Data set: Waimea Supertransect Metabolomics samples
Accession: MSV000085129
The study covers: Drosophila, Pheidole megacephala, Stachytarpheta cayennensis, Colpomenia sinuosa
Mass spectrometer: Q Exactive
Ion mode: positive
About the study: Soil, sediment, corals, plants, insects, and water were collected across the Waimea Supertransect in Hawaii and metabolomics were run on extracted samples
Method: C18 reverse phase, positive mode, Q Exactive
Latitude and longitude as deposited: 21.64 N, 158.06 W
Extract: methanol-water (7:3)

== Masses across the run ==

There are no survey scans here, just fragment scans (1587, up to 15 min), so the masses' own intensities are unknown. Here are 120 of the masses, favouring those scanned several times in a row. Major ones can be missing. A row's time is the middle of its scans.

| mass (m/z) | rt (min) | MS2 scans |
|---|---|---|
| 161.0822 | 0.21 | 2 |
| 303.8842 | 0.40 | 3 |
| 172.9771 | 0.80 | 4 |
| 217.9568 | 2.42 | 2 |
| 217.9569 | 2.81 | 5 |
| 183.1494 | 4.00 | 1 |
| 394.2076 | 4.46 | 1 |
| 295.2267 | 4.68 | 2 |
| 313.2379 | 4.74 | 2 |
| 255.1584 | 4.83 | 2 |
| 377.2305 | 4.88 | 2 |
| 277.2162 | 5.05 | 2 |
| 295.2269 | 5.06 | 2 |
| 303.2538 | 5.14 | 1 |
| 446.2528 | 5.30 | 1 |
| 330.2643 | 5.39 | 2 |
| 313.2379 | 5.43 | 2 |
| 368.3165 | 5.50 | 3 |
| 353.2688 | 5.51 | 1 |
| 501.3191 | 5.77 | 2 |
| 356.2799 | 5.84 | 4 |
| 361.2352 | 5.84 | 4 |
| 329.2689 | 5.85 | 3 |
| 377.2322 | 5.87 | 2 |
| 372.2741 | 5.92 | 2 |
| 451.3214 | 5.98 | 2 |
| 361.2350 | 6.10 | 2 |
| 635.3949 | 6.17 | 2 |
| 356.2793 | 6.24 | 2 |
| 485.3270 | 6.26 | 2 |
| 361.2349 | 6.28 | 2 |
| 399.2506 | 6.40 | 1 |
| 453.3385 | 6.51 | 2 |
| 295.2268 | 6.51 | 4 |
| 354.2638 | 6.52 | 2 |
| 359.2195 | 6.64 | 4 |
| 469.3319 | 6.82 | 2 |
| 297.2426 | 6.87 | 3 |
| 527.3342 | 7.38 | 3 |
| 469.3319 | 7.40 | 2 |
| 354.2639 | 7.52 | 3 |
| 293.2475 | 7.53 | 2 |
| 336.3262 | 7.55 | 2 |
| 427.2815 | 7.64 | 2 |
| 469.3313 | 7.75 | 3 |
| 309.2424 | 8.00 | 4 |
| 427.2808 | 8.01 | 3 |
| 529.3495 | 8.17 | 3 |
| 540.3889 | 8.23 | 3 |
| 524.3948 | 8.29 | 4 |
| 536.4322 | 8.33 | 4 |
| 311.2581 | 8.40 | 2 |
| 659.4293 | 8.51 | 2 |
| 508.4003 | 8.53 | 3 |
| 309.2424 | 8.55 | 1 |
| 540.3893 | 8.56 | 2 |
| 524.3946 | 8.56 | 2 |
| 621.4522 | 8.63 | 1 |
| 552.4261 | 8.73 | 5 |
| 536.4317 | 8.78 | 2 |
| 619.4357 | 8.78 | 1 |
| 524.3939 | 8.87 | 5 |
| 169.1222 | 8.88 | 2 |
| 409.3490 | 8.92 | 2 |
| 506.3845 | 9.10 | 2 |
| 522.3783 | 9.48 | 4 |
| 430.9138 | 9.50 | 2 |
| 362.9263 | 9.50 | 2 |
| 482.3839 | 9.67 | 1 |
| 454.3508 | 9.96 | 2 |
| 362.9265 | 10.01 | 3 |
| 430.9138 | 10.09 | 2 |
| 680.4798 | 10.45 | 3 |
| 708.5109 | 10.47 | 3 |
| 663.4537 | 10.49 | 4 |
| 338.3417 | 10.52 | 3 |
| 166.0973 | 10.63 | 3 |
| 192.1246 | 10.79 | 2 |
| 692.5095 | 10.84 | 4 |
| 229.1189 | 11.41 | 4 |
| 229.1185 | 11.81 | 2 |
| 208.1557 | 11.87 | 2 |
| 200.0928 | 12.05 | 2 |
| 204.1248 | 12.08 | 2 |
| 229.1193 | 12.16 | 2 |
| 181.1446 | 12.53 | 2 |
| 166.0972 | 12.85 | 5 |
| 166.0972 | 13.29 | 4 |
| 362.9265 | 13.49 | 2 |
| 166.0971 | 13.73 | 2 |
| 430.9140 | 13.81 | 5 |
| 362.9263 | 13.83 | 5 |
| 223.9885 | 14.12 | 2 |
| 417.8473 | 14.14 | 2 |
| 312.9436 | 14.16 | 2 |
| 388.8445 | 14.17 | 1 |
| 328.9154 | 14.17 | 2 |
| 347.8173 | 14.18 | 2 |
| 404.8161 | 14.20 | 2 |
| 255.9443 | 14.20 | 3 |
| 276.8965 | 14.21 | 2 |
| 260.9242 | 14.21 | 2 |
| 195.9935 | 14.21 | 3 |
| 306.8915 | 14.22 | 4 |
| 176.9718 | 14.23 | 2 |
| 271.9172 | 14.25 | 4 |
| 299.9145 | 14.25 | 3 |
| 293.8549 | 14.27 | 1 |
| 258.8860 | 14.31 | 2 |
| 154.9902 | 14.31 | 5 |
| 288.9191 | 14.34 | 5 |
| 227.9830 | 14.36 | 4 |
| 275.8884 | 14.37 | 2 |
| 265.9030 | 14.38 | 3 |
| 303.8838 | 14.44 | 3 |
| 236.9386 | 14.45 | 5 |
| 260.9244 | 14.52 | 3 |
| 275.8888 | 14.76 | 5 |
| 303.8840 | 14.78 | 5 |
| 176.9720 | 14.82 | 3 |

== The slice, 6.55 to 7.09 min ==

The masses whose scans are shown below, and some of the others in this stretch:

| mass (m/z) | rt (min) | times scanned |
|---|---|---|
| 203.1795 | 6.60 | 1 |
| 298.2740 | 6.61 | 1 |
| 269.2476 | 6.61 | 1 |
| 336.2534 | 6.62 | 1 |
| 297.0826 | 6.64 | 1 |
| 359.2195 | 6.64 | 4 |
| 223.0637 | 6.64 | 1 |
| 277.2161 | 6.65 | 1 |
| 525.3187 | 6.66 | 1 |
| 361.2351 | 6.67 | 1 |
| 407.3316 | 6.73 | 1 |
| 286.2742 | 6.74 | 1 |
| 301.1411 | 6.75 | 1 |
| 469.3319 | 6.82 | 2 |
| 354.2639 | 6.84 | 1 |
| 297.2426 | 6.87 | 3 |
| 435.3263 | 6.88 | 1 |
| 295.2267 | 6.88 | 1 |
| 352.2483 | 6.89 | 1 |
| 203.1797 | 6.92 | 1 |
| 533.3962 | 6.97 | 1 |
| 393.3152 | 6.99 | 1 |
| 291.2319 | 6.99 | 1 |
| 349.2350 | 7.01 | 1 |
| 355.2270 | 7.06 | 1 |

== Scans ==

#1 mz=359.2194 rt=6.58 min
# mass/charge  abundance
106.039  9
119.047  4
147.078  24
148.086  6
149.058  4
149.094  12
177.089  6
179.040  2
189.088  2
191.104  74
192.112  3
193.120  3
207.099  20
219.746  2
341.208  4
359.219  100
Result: The ion is C20H32NaO4+. Estimated probability 0.98.
Fragment ions:
  119.047: C6H8NaO+
  147.078: C8H12NaO+
  149.058: C7H10NaO2+
  149.094: C8H14NaO+
  177.089: C9H14NaO2+
  191.104: C10H16NaO2+
  193.120: C10H18NaO2+
  207.099: C10H16NaO3+
  341.208: C20H30NaO3+
  359.219: C20H32NaO4+ precursor

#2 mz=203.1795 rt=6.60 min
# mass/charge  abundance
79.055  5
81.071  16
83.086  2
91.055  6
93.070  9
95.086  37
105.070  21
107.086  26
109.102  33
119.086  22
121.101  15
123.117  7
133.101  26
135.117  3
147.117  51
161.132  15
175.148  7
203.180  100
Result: The ion is C15H23+. Estimated probability 1.00.
Fragment ions:
  79.055: C6H7+
  81.071: C6H9+
  91.055: C7H7+
  93.070: C7H9+
  95.086: C7H11+
  105.070: C8H9+
  107.086: C8H11+
  109.102: C8H13+
  119.086: C9H11+
  121.101: C9H13+
  123.117: C9H15+
  133.101: C10H13+
  135.117: C10H15+
  147.117: C11H15+
  161.132: C12H17+
  175.148: C13H19+
  203.180: C15H23+ precursor

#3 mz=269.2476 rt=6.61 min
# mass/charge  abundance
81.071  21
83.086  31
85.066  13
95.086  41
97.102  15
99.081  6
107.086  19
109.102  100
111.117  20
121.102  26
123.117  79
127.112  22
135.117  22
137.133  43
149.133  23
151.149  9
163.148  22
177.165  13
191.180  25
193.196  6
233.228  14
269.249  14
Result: Likely formula C17H32O2 ([M+H]+, ion C17H33O2+). Estimated probability 0.83.
Fragment ions:
  81.071: C6H9+
  83.086: C6H11+
  85.066: C5H9O+
  95.086: C7H11+
  97.102: C7H13+
  99.081: C6H11O+
  107.086: C8H11+
  109.102: C8H13+
  111.117: C8H15+
  121.102: C9H13+
  123.117: C9H15+
  127.112: C8H15O+
  135.117: C10H15+
  137.133: C10H17+
  151.149: C11H19+
  191.180: C14H23+
  193.196: C14H25+
  233.228: C17H29+
  269.249: C17H33O2+ precursor

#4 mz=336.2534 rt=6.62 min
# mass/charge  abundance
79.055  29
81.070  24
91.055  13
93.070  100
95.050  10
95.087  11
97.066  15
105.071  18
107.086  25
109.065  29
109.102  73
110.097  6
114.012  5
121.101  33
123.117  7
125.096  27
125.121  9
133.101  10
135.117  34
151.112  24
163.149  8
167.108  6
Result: The ion is C20H34NO3+. Estimated probability 0.99.
Fragment ions:
  79.055: C6H7+
  81.070: C6H9+
  91.055: C7H7+
  93.070: C7H9+
  95.050: C6H7O+
  95.087: C7H11+
  97.066: C6H9O+
  105.071: C8H9+
  107.086: C8H11+
  109.065: C7H9O+
  109.102: C8H13+
  121.101: C9H13+
  123.117: C9H15+
  125.096: C8H13O+
  133.101: C10H13+
  135.117: C10H15+
  151.112: C10H15O+
  163.149: C12H19+
  167.108: C10H15O2+

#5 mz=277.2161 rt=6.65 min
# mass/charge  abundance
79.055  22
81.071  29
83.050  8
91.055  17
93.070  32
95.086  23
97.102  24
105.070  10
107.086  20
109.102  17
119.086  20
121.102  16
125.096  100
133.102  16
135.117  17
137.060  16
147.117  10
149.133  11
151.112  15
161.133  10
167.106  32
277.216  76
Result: The ion is C18H29O2+. Estimated probability 1.00.
Fragment ions:
  79.055: C6H7+
  81.071: C6H9+
  83.050: C5H7O+
  91.055: C7H7+
  93.070: C7H9+
  95.086: C7H11+
  97.102: C7H13+
  105.070: C8H9+
  107.086: C8H11+
  109.102: C8H13+
  119.086: C9H11+
  121.102: C9H13+
  125.096: C8H13O+
  133.102: C10H13+
  135.117: C10H15+
  137.060: C8H9O2+
  147.117: C11H15+
  149.133: C11H17+
  151.112: C10H15O+
  161.133: C12H17+
  167.106: C10H15O2+
  277.216: C18H29O2+ precursor

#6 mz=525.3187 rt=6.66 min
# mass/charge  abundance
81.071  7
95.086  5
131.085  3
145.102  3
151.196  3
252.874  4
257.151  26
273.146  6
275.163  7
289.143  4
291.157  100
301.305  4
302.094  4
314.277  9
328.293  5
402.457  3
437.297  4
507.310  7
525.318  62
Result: The ion is C30H46NaO6+. Estimated probability 0.92.
Fragment ions:
  81.071: C6H9+
  95.086: C7H11+
  257.151: C15H22NaO2+
  273.146: C15H22NaO3+
  275.163: C15H24NaO3+
  291.157: C15H24NaO4+
  507.310: C30H44NaO5+
  525.318: C30H46NaO6+ precursor

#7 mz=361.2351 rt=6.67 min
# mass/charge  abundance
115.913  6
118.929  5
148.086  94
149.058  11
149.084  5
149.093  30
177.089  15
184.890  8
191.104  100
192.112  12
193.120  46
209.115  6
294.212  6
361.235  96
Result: Likely formula C20H34O4 ([M+Na]+, ion C20H34NaO4+). Estimated probability 0.73.
Fragment ions:
  149.058: C7H10NaO2+
  149.093: C8H14NaO+
  177.089: C9H14NaO2+
  191.104: C10H16NaO2+
  193.120: C10H18NaO2+
  209.115: C10H18NaO3+
  361.235: C20H34NaO4+ precursor

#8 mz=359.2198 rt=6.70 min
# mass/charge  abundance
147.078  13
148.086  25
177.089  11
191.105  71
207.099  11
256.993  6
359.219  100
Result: The ion is C20H32NaO4+. Estimated probability 0.98.
Fragment ions:
  147.078: C8H12NaO+
  177.089: C9H14NaO2+
  191.105: C10H16NaO2+
  207.099: C10H16NaO3+
  359.219: C20H32NaO4+ precursor

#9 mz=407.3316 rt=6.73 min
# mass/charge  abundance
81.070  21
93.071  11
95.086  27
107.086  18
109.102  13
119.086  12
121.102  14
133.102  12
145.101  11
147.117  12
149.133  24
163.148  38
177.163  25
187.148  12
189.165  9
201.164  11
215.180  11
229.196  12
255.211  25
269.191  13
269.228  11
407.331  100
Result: Precursor ion composition C29H43O+; no structure assigned.
Fragment ions:
  81.070: C6H9+
  93.071: C7H9+
  95.086: C7H11+
  107.086: C8H11+
  109.102: C8H13+
  119.086: C9H11+
  121.102: C9H13+
  133.102: C10H13+
  145.101: C11H13+
  147.117: C11H15+
  149.133: C11H17+
  163.148: C12H19+
  177.163: C13H21+
  187.148: C14H19+
  189.165: C14H21+
  201.164: C15H21+
  215.180: C16H23+
  229.196: C17H25+
  255.211: C19H27+
  269.191: C19H25O+
  269.228: C20H29+
  407.331: C29H43O+ precursor

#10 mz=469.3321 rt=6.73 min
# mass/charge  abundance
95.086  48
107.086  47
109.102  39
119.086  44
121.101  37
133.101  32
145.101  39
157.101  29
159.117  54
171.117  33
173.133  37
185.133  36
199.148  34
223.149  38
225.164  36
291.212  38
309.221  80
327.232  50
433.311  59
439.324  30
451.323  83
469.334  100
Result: The ion is C30H45O4+. Estimated probability 1.00.
Fragment ions:
  95.086: C7H11+
  107.086: C8H11+
  109.102: C8H13+
  119.086: C9H11+
  121.101: C9H13+
  133.101: C10H13+
  145.101: C11H13+
  157.101: C12H13+
  159.117: C12H15+
  171.117: C13H15+
  173.133: C13H17+
  185.133: C14H17+
  199.148: C15H19+
  223.149: C17H19+
  225.164: C17H21+
  291.212: C22H27+
  309.221: C22H29O+
  327.232: C22H31O2+
  433.311: C30H41O2+
  439.324: C29H43O3+
  451.323: C30H43O3+
  469.334: C30H45O4+ precursor

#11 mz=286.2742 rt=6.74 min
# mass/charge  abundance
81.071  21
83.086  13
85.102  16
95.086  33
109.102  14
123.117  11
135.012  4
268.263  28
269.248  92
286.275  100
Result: [M+H]+ of C17H35NO2; probably Pentadecanoyl Ethanolamide, CCCCCCCCCCCCCCC(=O)NCCO or a near isomer. Estimated probability 0.84.
Fragment ions:
  81.071: C6H9+
  83.086: C6H11+
  85.102: C6H13+
  95.086: C7H11+
  109.102: C8H13+
  123.117: C9H15+
  268.263: C17H34NO+
  269.248: C17H33O2+
  286.275: C17H36NO2+ precursor
Candidates for C17H35NO2 [M+H]+, with the chance of each:
  Pentadecanoyl Ethanolamide, CCCCCCCCCCCCCCC(=O)NCCO, p=13%
  not listed, p=87%

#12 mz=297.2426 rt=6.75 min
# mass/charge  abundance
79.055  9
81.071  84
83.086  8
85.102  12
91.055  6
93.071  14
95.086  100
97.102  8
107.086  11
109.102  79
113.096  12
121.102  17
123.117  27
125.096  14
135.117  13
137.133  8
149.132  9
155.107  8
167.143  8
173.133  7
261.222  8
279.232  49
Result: The ion is C18H33O3+. Estimated probability 1.00.
Fragment ions:
  79.055: C6H7+
  81.071: C6H9+
  83.086: C6H11+
  85.102: C6H13+
  91.055: C7H7+
  93.071: C7H9+
  95.086: C7H11+
  97.102: C7H13+
  107.086: C8H11+
  109.102: C8H13+
  113.096: C7H13O+
  121.102: C9H13+
  123.117: C9H15+
  125.096: C8H13O+
  135.117: C10H15+
  137.133: C10H17+
  149.132: C11H17+
  155.107: C9H15O2+
  167.143: C11H19O+
  261.222: C18H29O+
  279.232: C18H31O2+

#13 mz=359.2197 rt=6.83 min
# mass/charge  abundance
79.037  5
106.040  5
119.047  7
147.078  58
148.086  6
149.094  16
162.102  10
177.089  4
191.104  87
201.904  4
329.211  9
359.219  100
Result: The ion is C20H32NaO4+. Estimated probability 0.98.
Fragment ions:
  119.047: C6H8NaO+
  147.078: C8H12NaO+
  149.094: C8H14NaO+
  177.089: C9H14NaO2+
  191.104: C10H16NaO2+
  329.211: C19H30NaO3+
  359.219: C20H32NaO4+ precursor

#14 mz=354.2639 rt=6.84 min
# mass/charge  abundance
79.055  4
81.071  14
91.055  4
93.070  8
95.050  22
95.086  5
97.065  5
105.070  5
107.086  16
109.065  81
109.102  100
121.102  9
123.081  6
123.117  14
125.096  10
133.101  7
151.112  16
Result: The ion is C20H36NO4+. Estimated probability 1.00.
Fragment ions:
  79.055: C6H7+
  81.071: C6H9+
  91.055: C7H7+
  93.070: C7H9+
  95.050: C6H7O+
  95.086: C7H11+
  97.065: C6H9O+
  105.070: C8H9+
  107.086: C8H11+
  109.065: C7H9O+
  109.102: C8H13+
  121.102: C9H13+
  123.081: C8H11O+
  123.117: C9H15+
  125.096: C8H13O+
  133.101: C10H13+
  151.112: C10H15O+

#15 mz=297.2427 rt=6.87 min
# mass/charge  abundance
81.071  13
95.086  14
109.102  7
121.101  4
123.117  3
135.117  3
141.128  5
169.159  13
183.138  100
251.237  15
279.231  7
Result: The ion is C18H33O3+. Estimated probability 0.99.
Fragment ions:
  81.071: C6H9+
  95.086: C7H11+
  109.102: C8H13+
  121.101: C9H13+
  141.128: C9H17O+
  169.159: C11H21O+
  183.138: C11H19O2+
  251.237: C17H31O+
  279.231: C18H31O2+

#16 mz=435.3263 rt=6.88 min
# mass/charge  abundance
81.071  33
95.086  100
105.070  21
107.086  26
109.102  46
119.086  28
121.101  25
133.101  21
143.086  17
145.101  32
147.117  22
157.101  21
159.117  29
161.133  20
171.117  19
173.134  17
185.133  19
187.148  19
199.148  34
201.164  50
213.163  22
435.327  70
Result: The ion is C30H43O2+. Estimated probability 1.00.
Fragment ions:
  81.071: C6H9+
  95.086: C7H11+
  105.070: C8H9+
  107.086: C8H11+
  109.102: C8H13+
  119.086: C9H11+
  121.101: C9H13+
  133.101: C10H13+
  143.086: C11H11+
  145.101: C11H13+
  147.117: C11H15+
  157.101: C12H13+
  159.117: C12H15+
  161.133: C12H17+
  171.117: C13H15+
  173.134: C13H17+
  185.133: C14H17+
  187.148: C14H19+
  199.148: C15H19+
  201.164: C15H21+
  213.163: C16H21+
  435.327: C30H43O2+ precursor

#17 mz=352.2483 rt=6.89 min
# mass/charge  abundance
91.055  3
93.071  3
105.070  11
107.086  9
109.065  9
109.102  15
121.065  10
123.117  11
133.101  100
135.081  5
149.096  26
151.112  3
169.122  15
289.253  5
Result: The ion is C20H34NO4+. Estimated probability 0.99.
Fragment ions:
  105.070: C8H9+
  107.086: C8H11+
  109.065: C7H9O+
  109.102: C8H13+
  121.065: C8H9O+
  123.117: C9H15+
  133.101: C10H13+
  135.081: C9H11O+
  149.096: C10H13O+
  169.122: C10H17O2+

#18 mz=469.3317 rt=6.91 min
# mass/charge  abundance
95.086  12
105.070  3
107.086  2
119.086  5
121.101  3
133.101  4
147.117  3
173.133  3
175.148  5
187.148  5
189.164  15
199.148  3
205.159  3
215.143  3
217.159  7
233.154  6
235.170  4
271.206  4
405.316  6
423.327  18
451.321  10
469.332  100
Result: The ion is C30H45O4+. Estimated probability 1.00.
Fragment ions:
  95.086: C7H11+
  105.070: C8H9+
  107.086: C8H11+
  119.086: C9H11+
  121.101: C9H13+
  133.101: C10H13+
  147.117: C11H15+
  173.133: C13H17+
  175.148: C13H19+
  187.148: C14H19+
  189.164: C14H21+
  199.148: C15H19+
  205.159: C14H21O+
  215.143: C15H19O+
  217.159: C15H21O+
  233.154: C15H21O2+
  235.170: C15H23O2+
  271.206: C19H27O+
  405.316: C29H41O+
  423.327: C29H43O2+
  451.321: C30H43O3+
  469.332: C30H45O4+ precursor

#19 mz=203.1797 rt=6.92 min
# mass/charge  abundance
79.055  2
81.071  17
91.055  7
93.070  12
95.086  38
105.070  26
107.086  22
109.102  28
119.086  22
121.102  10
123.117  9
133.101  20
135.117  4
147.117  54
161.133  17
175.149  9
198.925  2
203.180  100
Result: The ion is C15H23+. Estimated probability 1.00.
Fragment ions:
  81.071: C6H9+
  91.055: C7H7+
  93.070: C7H9+
  95.086: C7H11+
  105.070: C8H9+
  107.086: C8H11+
  109.102: C8H13+
  119.086: C9H11+
  121.102: C9H13+
  123.117: C9H15+
  133.101: C10H13+
  135.117: C10H15+
  147.117: C11H15+
  161.133: C12H17+
  175.149: C13H19+
  203.180: C15H23+ precursor

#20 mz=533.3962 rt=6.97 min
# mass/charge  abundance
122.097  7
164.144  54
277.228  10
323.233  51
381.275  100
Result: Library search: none. Ranked ion formulas (unconfirmed): C31H53N2O5+ 0.69. Under C31H53N2O5+: fragment formulas: 381.275 C21H37N2O4+, 323.233 C18H31N2O3+, 277.228 C17H29N2O+, 164.144 C11H18N+, 122.097 C8H12N+.

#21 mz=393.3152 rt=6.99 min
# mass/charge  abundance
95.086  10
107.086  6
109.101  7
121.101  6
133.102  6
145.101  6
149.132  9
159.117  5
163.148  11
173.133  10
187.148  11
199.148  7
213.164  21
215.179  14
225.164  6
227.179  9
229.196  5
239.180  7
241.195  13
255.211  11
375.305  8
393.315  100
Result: The ion is C28H41O+. Estimated probability 0.94.
Fragment ions:
  95.086: C7H11+
  107.086: C8H11+
  109.101: C8H13+
  121.101: C9H13+
  133.102: C10H13+
  145.101: C11H13+
  149.132: C11H17+
  159.117: C12H15+
  163.148: C12H19+
  173.133: C13H17+
  187.148: C14H19+
  199.148: C15H19+
  213.164: C16H21+
  215.179: C16H23+
  225.164: C17H21+
  227.179: C17H23+
  229.196: C17H25+
  239.180: C18H23+
  241.195: C18H25+
  255.211: C19H27+
  375.305: C28H39+
  393.315: C28H41O+ precursor

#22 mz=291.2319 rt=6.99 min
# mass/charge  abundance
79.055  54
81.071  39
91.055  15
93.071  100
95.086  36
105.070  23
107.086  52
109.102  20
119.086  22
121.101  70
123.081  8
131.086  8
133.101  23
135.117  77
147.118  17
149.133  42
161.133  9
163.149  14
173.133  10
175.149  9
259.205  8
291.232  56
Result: The ion is C19H31O2+. Estimated probability 1.00. Likely class: Fatty Acyls.
Fragment ions:
  79.055: C6H7+
  81.071: C6H9+
  91.055: C7H7+
  93.071: C7H9+
  95.086: C7H11+
  105.070: C8H9+
  107.086: C8H11+
  109.102: C8H13+
  119.086: C9H11+
  121.101: C9H13+
  123.081: C8H11O+
  131.086: C10H11+
  133.101: C10H13+
  135.117: C10H15+
  147.118: C11H15+
  149.133: C11H17+
  161.133: C12H17+
  163.149: C12H19+
  173.133: C13H17+
  175.149: C13H19+
  259.205: C18H27O+
  291.232: C19H31O2+ precursor

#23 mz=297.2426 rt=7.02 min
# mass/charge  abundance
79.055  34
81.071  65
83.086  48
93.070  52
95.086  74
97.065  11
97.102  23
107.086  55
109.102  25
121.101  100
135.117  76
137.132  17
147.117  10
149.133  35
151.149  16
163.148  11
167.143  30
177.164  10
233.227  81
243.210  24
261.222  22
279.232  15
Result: The ion is C18H33O3+. Estimated probability 1.00.
Fragment ions:
  79.055: C6H7+
  81.071: C6H9+
  83.086: C6H11+
  93.070: C7H9+
  95.086: C7H11+
  97.065: C6H9O+
  97.102: C7H13+
  107.086: C8H11+
  109.102: C8H13+
  121.101: C9H13+
  135.117: C10H15+
  137.132: C10H17+
  147.117: C11H15+
  149.133: C11H17+
  151.149: C11H19+
  163.148: C12H19+
  167.143: C11H19O+
  177.164: C13H21+
  233.227: C17H29+
  261.222: C18H29O+
  279.232: C18H31O2+

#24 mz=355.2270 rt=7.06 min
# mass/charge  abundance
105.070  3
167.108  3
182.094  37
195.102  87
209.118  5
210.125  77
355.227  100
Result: Best ion formula, uncertain: C23H31O3+. Estimated probability 0.71.
Fragment ions:
  182.094: C10H14O3+•
  195.102: C11H15O3+
  209.118: C12H17O3+
  210.125: C12H18O3+•
  355.227: C23H31O3+ precursor

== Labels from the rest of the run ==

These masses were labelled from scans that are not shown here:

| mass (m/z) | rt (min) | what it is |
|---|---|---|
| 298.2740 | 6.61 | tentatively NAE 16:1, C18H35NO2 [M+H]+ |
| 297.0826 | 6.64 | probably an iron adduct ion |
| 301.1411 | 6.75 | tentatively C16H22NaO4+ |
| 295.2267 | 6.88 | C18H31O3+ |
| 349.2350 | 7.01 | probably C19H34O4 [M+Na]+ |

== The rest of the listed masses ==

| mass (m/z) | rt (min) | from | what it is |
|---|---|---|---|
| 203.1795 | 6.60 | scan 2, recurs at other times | C15H23+ (perhaps background, or a peak's tail) |
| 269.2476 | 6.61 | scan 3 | probably C17H32O2 [M+H]+ |
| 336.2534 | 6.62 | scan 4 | C20H34NO3+ |
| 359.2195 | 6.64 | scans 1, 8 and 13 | C20H32NaO4+ |
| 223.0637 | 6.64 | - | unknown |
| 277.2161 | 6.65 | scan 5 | C18H29O2+ |
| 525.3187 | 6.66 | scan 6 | C30H46NaO6+ |
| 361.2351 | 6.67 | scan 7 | probably C20H34O4 [M+Na]+ |
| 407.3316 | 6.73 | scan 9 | C29H43O+ |
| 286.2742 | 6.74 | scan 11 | likely Pentadecanoyl Ethanolamide or an isomer, C17H35NO2 [M+H]+ |
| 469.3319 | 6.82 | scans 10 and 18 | C30H45O4+ |
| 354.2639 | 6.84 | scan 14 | C20H36NO4+ |
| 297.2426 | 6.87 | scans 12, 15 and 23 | C18H33O3+ |
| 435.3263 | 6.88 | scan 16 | C30H43O2+ |
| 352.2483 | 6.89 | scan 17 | C20H34NO4+ |
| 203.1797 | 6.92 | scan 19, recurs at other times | C15H23+ (perhaps background, or a peak's tail) |
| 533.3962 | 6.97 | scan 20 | unknown |
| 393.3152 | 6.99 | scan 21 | C28H41O+ |
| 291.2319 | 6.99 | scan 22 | C19H31O2+ |
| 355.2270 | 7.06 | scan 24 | tentatively C23H31O3+ |